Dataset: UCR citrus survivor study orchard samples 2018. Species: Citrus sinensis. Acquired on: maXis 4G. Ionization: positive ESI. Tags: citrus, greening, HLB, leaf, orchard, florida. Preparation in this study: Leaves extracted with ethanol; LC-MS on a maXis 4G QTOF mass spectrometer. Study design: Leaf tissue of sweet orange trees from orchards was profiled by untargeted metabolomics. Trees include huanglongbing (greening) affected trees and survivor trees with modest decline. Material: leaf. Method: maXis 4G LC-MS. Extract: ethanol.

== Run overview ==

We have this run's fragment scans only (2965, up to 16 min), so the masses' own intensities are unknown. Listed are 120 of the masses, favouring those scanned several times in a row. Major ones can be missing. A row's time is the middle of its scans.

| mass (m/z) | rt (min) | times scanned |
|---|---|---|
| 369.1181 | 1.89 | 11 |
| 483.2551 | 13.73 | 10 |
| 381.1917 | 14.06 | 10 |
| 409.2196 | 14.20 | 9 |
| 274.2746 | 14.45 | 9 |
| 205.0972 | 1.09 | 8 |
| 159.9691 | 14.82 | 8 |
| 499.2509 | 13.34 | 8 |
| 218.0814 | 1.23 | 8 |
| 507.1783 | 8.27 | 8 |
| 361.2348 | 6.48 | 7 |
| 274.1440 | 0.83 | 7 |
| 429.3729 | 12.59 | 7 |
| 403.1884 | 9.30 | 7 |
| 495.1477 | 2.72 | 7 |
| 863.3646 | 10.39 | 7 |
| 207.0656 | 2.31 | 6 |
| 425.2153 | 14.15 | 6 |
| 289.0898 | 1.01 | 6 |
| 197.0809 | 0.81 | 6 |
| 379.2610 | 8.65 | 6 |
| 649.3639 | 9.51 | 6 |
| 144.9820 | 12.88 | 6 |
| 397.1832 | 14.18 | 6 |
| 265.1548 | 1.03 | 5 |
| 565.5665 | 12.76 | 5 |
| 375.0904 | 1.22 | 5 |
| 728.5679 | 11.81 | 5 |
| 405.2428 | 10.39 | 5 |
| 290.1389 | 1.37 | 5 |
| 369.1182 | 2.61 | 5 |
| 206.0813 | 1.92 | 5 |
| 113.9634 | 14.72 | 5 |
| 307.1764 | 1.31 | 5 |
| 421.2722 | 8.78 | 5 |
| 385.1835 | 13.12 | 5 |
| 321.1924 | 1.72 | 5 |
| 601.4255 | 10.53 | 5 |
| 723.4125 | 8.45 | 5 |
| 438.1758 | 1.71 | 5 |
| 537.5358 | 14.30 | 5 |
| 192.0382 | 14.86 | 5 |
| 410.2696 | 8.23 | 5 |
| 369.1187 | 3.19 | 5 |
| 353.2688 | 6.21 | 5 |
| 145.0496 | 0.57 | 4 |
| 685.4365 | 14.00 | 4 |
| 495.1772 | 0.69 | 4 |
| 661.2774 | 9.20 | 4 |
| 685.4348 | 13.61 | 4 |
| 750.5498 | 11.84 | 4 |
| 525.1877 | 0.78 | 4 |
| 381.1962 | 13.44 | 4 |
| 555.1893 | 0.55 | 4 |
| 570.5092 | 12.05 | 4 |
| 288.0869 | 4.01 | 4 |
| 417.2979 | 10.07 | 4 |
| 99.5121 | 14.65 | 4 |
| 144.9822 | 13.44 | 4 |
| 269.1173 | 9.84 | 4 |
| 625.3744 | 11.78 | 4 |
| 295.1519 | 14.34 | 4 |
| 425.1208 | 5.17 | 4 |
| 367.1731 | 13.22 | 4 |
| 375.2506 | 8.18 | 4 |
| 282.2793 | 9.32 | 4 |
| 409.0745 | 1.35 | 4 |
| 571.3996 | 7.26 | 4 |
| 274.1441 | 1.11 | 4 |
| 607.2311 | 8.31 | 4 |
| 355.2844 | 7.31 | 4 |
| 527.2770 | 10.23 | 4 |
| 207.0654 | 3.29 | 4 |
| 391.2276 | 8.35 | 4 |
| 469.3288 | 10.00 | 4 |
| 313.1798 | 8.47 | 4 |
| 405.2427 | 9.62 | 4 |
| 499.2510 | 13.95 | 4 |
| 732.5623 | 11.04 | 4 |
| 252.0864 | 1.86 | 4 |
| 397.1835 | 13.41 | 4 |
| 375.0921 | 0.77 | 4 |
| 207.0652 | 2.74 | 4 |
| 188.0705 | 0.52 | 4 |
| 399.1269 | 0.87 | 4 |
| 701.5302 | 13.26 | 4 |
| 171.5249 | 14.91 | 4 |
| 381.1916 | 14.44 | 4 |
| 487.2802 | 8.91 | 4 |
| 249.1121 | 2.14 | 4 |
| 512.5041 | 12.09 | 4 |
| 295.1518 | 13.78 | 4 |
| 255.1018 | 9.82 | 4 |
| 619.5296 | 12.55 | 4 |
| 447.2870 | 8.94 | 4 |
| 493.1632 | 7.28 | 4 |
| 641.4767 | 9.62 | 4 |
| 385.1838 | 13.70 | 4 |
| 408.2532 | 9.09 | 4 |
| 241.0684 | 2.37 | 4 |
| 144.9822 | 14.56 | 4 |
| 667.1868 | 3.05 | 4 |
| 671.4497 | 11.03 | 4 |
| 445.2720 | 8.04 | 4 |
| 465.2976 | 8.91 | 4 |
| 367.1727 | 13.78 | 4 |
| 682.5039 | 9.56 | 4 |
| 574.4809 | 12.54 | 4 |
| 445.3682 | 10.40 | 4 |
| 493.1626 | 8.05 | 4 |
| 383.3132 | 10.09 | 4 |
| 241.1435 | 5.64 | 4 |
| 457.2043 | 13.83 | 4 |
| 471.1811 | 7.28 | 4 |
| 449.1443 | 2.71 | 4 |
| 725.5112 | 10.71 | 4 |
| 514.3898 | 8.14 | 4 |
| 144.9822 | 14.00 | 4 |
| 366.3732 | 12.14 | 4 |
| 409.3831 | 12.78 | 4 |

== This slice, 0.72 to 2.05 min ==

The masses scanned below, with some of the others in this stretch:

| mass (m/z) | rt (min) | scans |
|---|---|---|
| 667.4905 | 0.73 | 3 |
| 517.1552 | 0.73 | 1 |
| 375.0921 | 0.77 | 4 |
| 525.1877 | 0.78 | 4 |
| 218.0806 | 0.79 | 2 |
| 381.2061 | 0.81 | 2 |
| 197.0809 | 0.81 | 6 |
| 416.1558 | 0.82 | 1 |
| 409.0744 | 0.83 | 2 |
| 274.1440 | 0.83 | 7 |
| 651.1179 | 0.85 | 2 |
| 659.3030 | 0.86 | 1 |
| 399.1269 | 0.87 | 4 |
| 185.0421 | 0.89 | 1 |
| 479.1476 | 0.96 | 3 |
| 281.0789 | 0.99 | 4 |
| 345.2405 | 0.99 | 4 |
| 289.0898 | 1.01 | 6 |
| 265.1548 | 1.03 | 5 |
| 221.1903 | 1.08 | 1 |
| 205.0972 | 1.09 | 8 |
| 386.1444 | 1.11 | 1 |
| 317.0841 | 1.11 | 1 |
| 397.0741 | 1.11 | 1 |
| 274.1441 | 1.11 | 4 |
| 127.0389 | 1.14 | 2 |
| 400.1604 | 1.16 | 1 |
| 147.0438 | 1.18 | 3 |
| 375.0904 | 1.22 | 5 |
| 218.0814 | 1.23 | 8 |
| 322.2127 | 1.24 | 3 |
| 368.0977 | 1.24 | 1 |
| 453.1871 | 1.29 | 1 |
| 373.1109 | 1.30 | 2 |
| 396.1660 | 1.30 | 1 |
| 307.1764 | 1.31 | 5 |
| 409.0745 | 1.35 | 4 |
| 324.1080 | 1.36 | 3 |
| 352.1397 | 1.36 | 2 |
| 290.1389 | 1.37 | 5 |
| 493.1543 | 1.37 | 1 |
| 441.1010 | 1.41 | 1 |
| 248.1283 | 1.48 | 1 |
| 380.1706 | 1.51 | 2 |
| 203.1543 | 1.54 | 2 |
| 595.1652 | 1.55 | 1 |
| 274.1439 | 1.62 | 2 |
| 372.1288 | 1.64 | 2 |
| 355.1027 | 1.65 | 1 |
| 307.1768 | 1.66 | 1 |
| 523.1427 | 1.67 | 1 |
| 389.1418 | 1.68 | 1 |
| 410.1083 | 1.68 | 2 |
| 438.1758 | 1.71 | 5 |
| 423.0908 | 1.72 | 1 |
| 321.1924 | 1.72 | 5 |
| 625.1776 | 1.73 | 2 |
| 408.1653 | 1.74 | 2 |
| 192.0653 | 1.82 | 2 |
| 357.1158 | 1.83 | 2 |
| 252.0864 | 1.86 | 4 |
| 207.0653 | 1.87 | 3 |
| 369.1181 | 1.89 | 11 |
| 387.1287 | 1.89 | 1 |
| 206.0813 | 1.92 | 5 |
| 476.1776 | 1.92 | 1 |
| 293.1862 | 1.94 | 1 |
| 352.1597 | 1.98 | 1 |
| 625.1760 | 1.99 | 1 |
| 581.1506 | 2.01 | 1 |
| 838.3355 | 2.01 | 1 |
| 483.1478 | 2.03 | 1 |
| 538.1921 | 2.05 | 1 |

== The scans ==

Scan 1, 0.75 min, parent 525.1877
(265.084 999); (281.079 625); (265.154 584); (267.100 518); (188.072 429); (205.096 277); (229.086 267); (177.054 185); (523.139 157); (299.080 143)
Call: No confident match or formula.

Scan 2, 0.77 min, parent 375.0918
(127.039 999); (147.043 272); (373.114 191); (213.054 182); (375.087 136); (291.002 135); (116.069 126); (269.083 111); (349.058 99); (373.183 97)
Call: Best ion formula, uncertain: C15H19O11+. A better scan would help confirm this.
Assigned peaks: m/z 127.039 C6H7O3+; m/z 147.043 C9H7O2+; m/z 213.054 C13H9O3+

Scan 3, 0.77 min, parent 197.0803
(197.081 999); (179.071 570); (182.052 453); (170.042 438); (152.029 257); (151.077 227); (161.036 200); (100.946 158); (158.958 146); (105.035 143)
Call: Ion formula C10H13O4+; adduct and structure open. A better scan would help confirm this. Much of the strong signal is not assigned to this ion.

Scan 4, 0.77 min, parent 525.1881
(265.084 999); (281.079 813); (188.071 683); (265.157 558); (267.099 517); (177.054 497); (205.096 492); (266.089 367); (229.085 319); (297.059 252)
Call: No confident match or formula.

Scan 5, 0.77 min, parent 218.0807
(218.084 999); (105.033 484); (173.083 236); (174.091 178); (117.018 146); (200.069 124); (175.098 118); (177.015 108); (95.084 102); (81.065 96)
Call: Neutral losses: H2O to 200.069, CO2 to 174.091. Tentative formulas, best first: C12H12NO3+ 0.40.

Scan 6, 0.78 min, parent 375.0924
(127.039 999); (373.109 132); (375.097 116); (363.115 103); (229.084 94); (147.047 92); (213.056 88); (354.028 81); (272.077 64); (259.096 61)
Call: Best ion formula, uncertain: C15H19O11+. A better scan would help confirm this.
Assigned peaks: m/z 127.039 C6H7O3+

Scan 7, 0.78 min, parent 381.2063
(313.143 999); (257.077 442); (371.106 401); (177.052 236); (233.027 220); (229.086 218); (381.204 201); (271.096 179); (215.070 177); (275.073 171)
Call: Best ion formula, uncertain: C24H29O4+. A better scan would help confirm this. Much of the strong signal is not assigned to this ion.

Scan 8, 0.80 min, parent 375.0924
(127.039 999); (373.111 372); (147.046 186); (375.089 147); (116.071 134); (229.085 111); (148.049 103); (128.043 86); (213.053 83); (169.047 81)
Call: Best ion formula, uncertain: C15H19O11+. A better scan would help confirm this.
Assigned peaks: m/z 127.039 C6H7O3+; m/z 229.085 C14H13O3+; m/z 375.089 precursor

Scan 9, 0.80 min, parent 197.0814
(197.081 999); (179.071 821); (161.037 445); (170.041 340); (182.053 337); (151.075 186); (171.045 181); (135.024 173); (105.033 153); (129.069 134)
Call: Best ion formula, uncertain: C10H13O4+. Much of the strong signal is not assigned to this ion.

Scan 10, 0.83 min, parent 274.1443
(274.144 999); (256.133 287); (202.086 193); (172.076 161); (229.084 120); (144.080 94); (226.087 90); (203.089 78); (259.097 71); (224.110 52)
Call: Ion formula C16H20NO3+; adduct and structure open. A better scan would help confirm this.
Assigned peaks: m/z 144.080 C10H10N+ (C6H10O3 lost); m/z 172.076 C11H10NO+ (C5H10O2 lost); m/z 202.086 C12H12NO2+ (C4H8O lost); m/z 226.087 C14H12NO2+; m/z 256.133 C16H18NO2+ (H2O lost); m/z 274.144 precursor

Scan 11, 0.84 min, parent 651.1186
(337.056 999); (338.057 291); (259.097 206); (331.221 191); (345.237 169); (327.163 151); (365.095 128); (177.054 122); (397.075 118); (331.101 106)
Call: Best ion formula, uncertain: C26H28NaO18+. A better scan would help confirm this.
Assigned peaks: m/z 177.054 C10H9O3+; m/z 259.097 C15H15O4+; m/z 331.101 C14H19O9+; m/z 337.056 C15H13O9+; m/z 397.075 C17H17O11+

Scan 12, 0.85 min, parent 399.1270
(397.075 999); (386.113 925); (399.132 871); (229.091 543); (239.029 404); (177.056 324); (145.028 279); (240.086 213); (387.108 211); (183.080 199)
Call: Not annotated.

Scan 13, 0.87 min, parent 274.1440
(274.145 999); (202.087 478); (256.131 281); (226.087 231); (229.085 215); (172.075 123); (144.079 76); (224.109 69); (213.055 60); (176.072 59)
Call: Best ion formula, uncertain: C16H20NO3+.

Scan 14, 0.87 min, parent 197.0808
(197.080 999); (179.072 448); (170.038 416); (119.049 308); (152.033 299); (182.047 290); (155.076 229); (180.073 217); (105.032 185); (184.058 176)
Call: Best ion formula, uncertain: C10H13O4+. Much of the strong signal is not assigned to this ion.

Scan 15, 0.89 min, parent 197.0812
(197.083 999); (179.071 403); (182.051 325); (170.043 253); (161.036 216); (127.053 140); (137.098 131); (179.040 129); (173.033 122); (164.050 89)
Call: Neutral losses: H2O to 179.071.

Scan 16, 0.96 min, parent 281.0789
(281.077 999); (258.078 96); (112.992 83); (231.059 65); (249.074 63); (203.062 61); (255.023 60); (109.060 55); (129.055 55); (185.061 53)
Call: Best ion formula, uncertain: C15H14NaO4+. A better scan would help confirm this.

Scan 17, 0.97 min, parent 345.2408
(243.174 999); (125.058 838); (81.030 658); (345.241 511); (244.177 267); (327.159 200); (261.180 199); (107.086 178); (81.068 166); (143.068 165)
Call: C20H34NaO3+; most likely C20H34O3 as [M+Na]+. No structure assigned.
Assigned peaks: m/z 81.030 C3H6NaO+; m/z 107.086 C8H11+; m/z 125.058 C5H10NaO2+; m/z 143.068 C5H12NaO3+; m/z 243.174 C17H23O+; m/z 345.241 precursor

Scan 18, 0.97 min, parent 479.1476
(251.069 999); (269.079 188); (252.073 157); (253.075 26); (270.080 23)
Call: Ion formula C28H24NaO6+; adduct and structure open.

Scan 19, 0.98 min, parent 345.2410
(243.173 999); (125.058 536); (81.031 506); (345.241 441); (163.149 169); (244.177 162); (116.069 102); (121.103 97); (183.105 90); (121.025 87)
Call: Ion formula C20H34NaO3+; adduct and structure open. A better scan would help confirm this.

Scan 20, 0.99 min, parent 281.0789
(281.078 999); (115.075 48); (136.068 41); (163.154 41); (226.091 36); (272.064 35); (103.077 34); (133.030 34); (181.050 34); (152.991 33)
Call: Best ion formula, uncertain: C15H14NaO4+. A better scan would help confirm this.

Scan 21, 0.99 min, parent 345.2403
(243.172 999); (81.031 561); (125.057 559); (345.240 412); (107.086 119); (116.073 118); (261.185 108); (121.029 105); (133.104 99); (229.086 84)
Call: C20H34NaO3+; most likely C20H34O3 as [M+Na]+. No structure assigned. A better scan would help confirm this.
Assigned peaks: m/z 81.031 C3H6NaO+; m/z 107.086 C8H11+; m/z 121.029 C7H5O2+; m/z 125.057 C5H10NaO2+; m/z 243.172 C15H24NaO+ (C5H10O2 lost); m/z 261.185 C17H25O2+; m/z 345.240 precursor
Candidates for C20H34O3 [M+Na]+, with the chance of each: CC(C)CC(=O)OC1CC2(C)OC(C)(C)C1CC1C(C)CCC12 (0.09); CC1=CCC2(C)CCC(O)(C(C)C)C2C(OC(=O)CC(C)C)C1 (0.04); CCC(C)C(=O)OC(C)(C)C12CC3CC(C1)C(C(C)(C)O)(C3)C2 (0.03); none of these (0.84)

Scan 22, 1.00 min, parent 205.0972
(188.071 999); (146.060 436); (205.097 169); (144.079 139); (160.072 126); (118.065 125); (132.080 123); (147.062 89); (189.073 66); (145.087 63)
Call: [M+H]+ of C11H12N2O2, probably Tryptophan, NC(Cc1c[nH]c2ccccc12)C(=O)O. Likely class: Indoles and derivatives. A better scan would help confirm this.
Assigned peaks: m/z 118.065 C8H8N+ (*c1c[nH]c2ccccc12); m/z 146.060 C9H8NO+ (C2H5NO lost); m/z 188.071 C11H10NO2+ (NH3 lost); m/z 205.097 precursor
Candidates for C11H12N2O2 [M+H]+, with the chance of each: Tryptophan, NC(Cc1c[nH]c2ccccc12)C(=O)O (0.87); none of these (0.13)

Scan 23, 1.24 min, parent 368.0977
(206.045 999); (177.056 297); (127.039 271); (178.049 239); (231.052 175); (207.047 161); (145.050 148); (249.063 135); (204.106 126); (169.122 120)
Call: C16H18NO9+; most likely C16H17NO9 as [M+H]+. No structure assigned.
Assigned peaks: m/z 127.039 C6H7O3+; m/z 145.050 C6H9O4+; m/z 206.045 C10H8NO4+ (C6H10O5 lost); m/z 231.052 C12H9NO4+•; m/z 249.063 C12H11NO5+•

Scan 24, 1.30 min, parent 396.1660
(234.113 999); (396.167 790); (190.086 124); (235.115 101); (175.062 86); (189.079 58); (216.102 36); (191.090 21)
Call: C19H26NO8+; most likely C19H25NO8 as [M+H]+. No structure assigned.
Assigned peaks: m/z 190.086 C11H12NO2+; m/z 234.113 C13H16NO3+ (C6H10O5 lost); m/z 396.167 precursor
Candidates for C19H25NO8 [M+H]+, with the chance of each: CC(O)Cc1cc(=O)c2cc(OC3OC(CO)C(O)C(O)C3O)ccc2n1C (in silico) (0.12); none of these (0.88)

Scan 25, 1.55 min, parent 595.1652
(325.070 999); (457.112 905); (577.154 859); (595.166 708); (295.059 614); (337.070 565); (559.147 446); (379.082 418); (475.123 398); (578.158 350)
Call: [M+H]+, C27H30O15, c1(C2OC(CO)C(O)C(O)C2O)c(O)c(C2OC(CO)C(O)C(O)C2O)c2oc(-c3ccc(O)cc3)cc(=O)c2c1O, Vicenin 2 [level 2]. (Flavonoids).
Assigned peaks: m/z 295.059 C17H11O5+; m/z 325.070 C18H13O6+; m/z 337.070 C19H13O6+; m/z 457.112 C23H21O10+ (C4H10O5 lost); m/z 475.123 C23H23O11+ (C4H8O4 lost); m/z 577.154 C27H29O14+ (H2O lost); m/z 595.166 precursor

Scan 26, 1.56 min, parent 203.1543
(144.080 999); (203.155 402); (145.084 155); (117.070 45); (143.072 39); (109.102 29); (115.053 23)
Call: Ion formula C13H19N2+; adduct and structure open. Likely class: Indoles and derivatives.
Assigned peaks: m/z 117.070 C9H9+ (C4H10N2 lost); m/z 144.080 C10H10N+ (C3H9N lost); m/z 203.155 precursor

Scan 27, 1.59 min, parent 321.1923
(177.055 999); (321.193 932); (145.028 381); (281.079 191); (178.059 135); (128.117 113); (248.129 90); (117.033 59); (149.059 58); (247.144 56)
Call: C16H25N4O3+; most likely C16H24N4O3 as [M+H]+. No structure assigned. Likely class: Cinnamic acids and derivatives.
Assigned peaks: m/z 117.033 C8H5O+; m/z 128.117 C6H14N3+ (C10H11NO3 lost); m/z 145.028 C9H5O2+ (C7H20N4O lost); m/z 149.059 C9H9O2+ (C7H16N4O lost); m/z 177.055 C10H9O3+ (C6H16N4 lost); m/z 247.144 C14H19N2O2+ (C2H6N2O lost); m/z 321.193 precursor
Candidates for C16H24N4O3 [M+H]+, with the chance of each: CN=C(N)NCCCCNC(=O)C=Cc1ccc(O)c(OC)c1 (in silico) (0.20); none of these (0.80)

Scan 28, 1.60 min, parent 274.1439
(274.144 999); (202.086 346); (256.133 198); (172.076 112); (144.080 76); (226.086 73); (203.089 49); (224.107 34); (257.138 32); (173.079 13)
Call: C16H20NO3+; most likely C16H19NO3 as [M+H]+. No structure assigned.
Assigned peaks: m/z 144.080 C10H10N+ (C6H10O3 lost); m/z 172.076 C11H10NO+ (C5H10O2 lost); m/z 202.086 C12H12NO2+ (C4H8O lost); m/z 224.107 C15H14NO+; m/z 226.086 C14H12NO2+; m/z 256.133 C16H18NO2+ (H2O lost); m/z 274.144 precursor
Candidates, with the chance of each: COc1c(CC2OC2(C)C)c(=O)n(C)c2ccccc12 as [M+H]+ (0.14); Edulinine, COc1c(CC(O)C(C)(C)O)c(=O)n(C)c2ccccc12 as [M+H-H2O]+ (0.11); Orijanone, COc1c(CC(=O)C(C)C)c(=O)n(C)c2ccccc12 as [M+H]+ (0.11); COc1c2c(nc3c(C)cccc13)OC(C(C)(C)O)C2 as [M+H]+ (in silico) (0.06); none of these (0.58)

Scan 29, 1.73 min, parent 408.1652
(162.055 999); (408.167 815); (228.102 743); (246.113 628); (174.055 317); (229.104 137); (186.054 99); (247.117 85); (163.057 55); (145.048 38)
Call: C20H26NO8+; most likely C20H25NO8 as [M+H]+. No structure assigned.
Assigned peaks: m/z 162.055 C9H8NO2+; m/z 174.055 C10H8NO2+; m/z 186.054 C11H8NO2+; m/z 228.102 C14H14NO2+ (C6H12O6 lost); m/z 408.167 precursor

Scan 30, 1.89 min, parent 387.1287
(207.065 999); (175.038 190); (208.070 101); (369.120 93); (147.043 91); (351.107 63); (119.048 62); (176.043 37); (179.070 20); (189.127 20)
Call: Ion formula C17H23O10+; adduct and structure open. This ion alone may not settle the call.
Assigned peaks: m/z 147.043 C9H7O2+; m/z 175.038 C10H7O3+; m/z 207.065 C11H11O4+ (C6H12O6 lost); m/z 351.107 C17H19O8+ (2 H2O lost)

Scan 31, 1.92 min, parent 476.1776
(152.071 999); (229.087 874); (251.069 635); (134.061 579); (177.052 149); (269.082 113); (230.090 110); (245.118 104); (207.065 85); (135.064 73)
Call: C20H30NO12+; most likely C20H29NO12 as [M+H]+. No structure assigned.
Assigned peaks: m/z 134.061 C8H8NO+; m/z 152.071 C8H10NO2+; m/z 207.065 C11H11O4+; m/z 229.087 C14H13O3+
Candidates for C20H29NO12 [M+H]+, with the chance of each: NC(=O)C(OC1OC(COC2OC(CO)C(O)C(O)C2O)C(O)C(O)C1O)c1ccccc1 (0.13); CNc1ccccc1C(=O)OC1OC(COC2OC(CO)C(O)C(O)C2O)C(O)C(O)C1O (in silico) (0.06); none of these (0.81)

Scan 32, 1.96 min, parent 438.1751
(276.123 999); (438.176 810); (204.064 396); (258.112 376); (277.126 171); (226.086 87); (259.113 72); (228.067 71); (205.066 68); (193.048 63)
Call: C21H28NO9+; most likely C21H27NO9 as [M+H]+. No structure assigned. Likely class: Quinolines and derivatives.
Assigned peaks: m/z 193.048 C10H9O4+; m/z 226.086 C14H12NO2+; m/z 258.112 C15H16NO3+ (C6H12O6 lost); m/z 276.123 C15H18NO4+ (C6H10O5 lost); m/z 438.176 precursor

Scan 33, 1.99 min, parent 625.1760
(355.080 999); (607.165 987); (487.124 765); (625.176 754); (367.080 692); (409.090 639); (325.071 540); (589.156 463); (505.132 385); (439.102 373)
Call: Ion formula C28H33O16+; adduct and structure open.
Assigned peaks: m/z 325.071 C18H13O6+; m/z 355.080 C19H15O7+; m/z 367.080 C20H15O7+; m/z 487.124 C24H23O11+ (C4H10O5 lost); m/z 589.156 C28H29O14+ (2 H2O lost); m/z 607.165 C28H31O15+ (H2O lost); m/z 625.176 precursor

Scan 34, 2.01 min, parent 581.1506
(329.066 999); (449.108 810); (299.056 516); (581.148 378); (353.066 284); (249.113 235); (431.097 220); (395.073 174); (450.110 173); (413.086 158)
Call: Ion formula C26H29O15+; adduct and structure open. Likely class: Flavonoids.
Assigned peaks: m/z 329.066 C17H13O7+; m/z 353.066 C19H13O7+; m/z 413.086 C21H17O9+ (C5H12O6 lost); m/z 431.097 C21H19O10+ (C5H10O5 lost); m/z 449.108 C21H21O11+ (C5H8O4 lost); m/z 581.148 precursor

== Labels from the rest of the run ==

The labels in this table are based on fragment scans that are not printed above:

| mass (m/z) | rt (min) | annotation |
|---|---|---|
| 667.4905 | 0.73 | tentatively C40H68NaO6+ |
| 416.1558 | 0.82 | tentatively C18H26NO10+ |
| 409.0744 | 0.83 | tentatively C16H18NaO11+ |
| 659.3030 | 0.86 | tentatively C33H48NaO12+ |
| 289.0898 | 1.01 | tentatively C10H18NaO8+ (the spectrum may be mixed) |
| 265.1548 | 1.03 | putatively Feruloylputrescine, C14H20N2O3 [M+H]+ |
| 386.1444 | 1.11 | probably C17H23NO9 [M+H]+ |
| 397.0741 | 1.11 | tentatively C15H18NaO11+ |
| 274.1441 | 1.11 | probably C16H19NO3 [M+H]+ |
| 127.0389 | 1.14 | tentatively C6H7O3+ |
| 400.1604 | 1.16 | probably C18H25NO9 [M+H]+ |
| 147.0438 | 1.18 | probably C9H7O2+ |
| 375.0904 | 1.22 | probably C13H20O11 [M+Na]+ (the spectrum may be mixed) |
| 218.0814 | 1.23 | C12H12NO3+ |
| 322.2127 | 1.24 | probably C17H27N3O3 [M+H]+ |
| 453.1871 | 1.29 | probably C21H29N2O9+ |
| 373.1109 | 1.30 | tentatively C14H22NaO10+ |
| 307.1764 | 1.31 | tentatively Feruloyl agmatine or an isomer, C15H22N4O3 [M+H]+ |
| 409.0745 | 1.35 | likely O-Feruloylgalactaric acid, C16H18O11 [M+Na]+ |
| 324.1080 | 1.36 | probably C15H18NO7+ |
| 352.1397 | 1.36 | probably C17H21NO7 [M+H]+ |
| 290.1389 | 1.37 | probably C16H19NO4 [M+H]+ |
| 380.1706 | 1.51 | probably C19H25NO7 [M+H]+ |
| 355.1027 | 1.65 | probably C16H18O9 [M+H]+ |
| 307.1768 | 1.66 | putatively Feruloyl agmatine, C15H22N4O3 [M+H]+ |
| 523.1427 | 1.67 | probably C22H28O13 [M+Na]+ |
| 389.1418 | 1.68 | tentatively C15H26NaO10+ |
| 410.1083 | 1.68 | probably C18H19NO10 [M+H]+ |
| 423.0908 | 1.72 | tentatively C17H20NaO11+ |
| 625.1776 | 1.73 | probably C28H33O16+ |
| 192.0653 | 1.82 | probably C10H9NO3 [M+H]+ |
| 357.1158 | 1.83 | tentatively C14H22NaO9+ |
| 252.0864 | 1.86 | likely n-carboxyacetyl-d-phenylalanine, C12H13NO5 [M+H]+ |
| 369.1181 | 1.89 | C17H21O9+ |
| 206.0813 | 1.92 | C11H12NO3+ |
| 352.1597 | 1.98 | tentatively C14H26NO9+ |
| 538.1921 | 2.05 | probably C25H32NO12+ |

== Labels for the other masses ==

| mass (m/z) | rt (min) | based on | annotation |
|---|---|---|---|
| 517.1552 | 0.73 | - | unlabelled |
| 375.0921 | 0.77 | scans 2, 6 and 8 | tentatively C15H19O11+ |
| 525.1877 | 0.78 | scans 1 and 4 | unlabelled |
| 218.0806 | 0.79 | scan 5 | unlabelled |
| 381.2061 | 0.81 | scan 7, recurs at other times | tentatively C24H29O4+ (the spectrum may be mixed) (perhaps background, or a peak's tail) |
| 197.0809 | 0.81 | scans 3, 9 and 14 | probably C10H13O4+ (the spectrum may be mixed) |
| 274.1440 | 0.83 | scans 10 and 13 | probably C16H20NO3+ |
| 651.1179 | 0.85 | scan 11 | tentatively C26H28NaO18+ |
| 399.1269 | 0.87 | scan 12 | unlabelled |
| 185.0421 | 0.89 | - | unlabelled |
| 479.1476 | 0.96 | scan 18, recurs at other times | probably C28H24NaO6+ (perhaps background, or a peak's tail) |
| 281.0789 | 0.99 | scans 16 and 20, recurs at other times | tentatively C15H14NaO4+ (perhaps background, or a peak's tail) |
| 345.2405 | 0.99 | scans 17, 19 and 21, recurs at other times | probably C20H34O3 [M+Na]+ (perhaps background, or a peak's tail) |
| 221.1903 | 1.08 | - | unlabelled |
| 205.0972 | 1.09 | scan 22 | likely Tryptophan, C11H12N2O2 [M+H]+ |
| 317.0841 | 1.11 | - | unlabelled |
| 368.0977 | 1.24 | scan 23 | probably C16H17NO9 [M+H]+ |
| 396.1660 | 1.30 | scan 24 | probably C19H25NO8 [M+H]+ |
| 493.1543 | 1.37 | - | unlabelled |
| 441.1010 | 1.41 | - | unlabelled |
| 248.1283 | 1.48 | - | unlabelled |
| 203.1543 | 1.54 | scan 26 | C13H19N2+ |
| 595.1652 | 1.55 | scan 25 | putatively Vicenin 2, C27H30O15 [M+H]+ |
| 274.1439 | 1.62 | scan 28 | probably C16H19NO3 [M+H]+ |
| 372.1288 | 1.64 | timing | probably [M+NH4]+ of the molecule that gives 355.1027 (C16H18O9) |
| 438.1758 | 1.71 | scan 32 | probably C21H27NO9 [M+H]+ |
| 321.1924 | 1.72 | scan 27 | probably C16H24N4O3 [M+H]+ |
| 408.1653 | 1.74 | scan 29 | probably C20H25NO8 [M+H]+ |
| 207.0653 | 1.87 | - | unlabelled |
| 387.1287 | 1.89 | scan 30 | probably C17H23O10+ |
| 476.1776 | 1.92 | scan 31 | probably C20H29NO12 [M+H]+ |
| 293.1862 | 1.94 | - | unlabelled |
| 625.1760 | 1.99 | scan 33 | C28H33O16+ |
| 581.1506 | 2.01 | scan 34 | C26H29O15+ |
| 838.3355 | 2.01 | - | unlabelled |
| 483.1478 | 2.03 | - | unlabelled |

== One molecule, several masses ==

- At 1.65 min, 2 masses probably come from one molecule, C16H18O9: 355.1027 [M+H]+ and 372.1288 [M+NH4]+.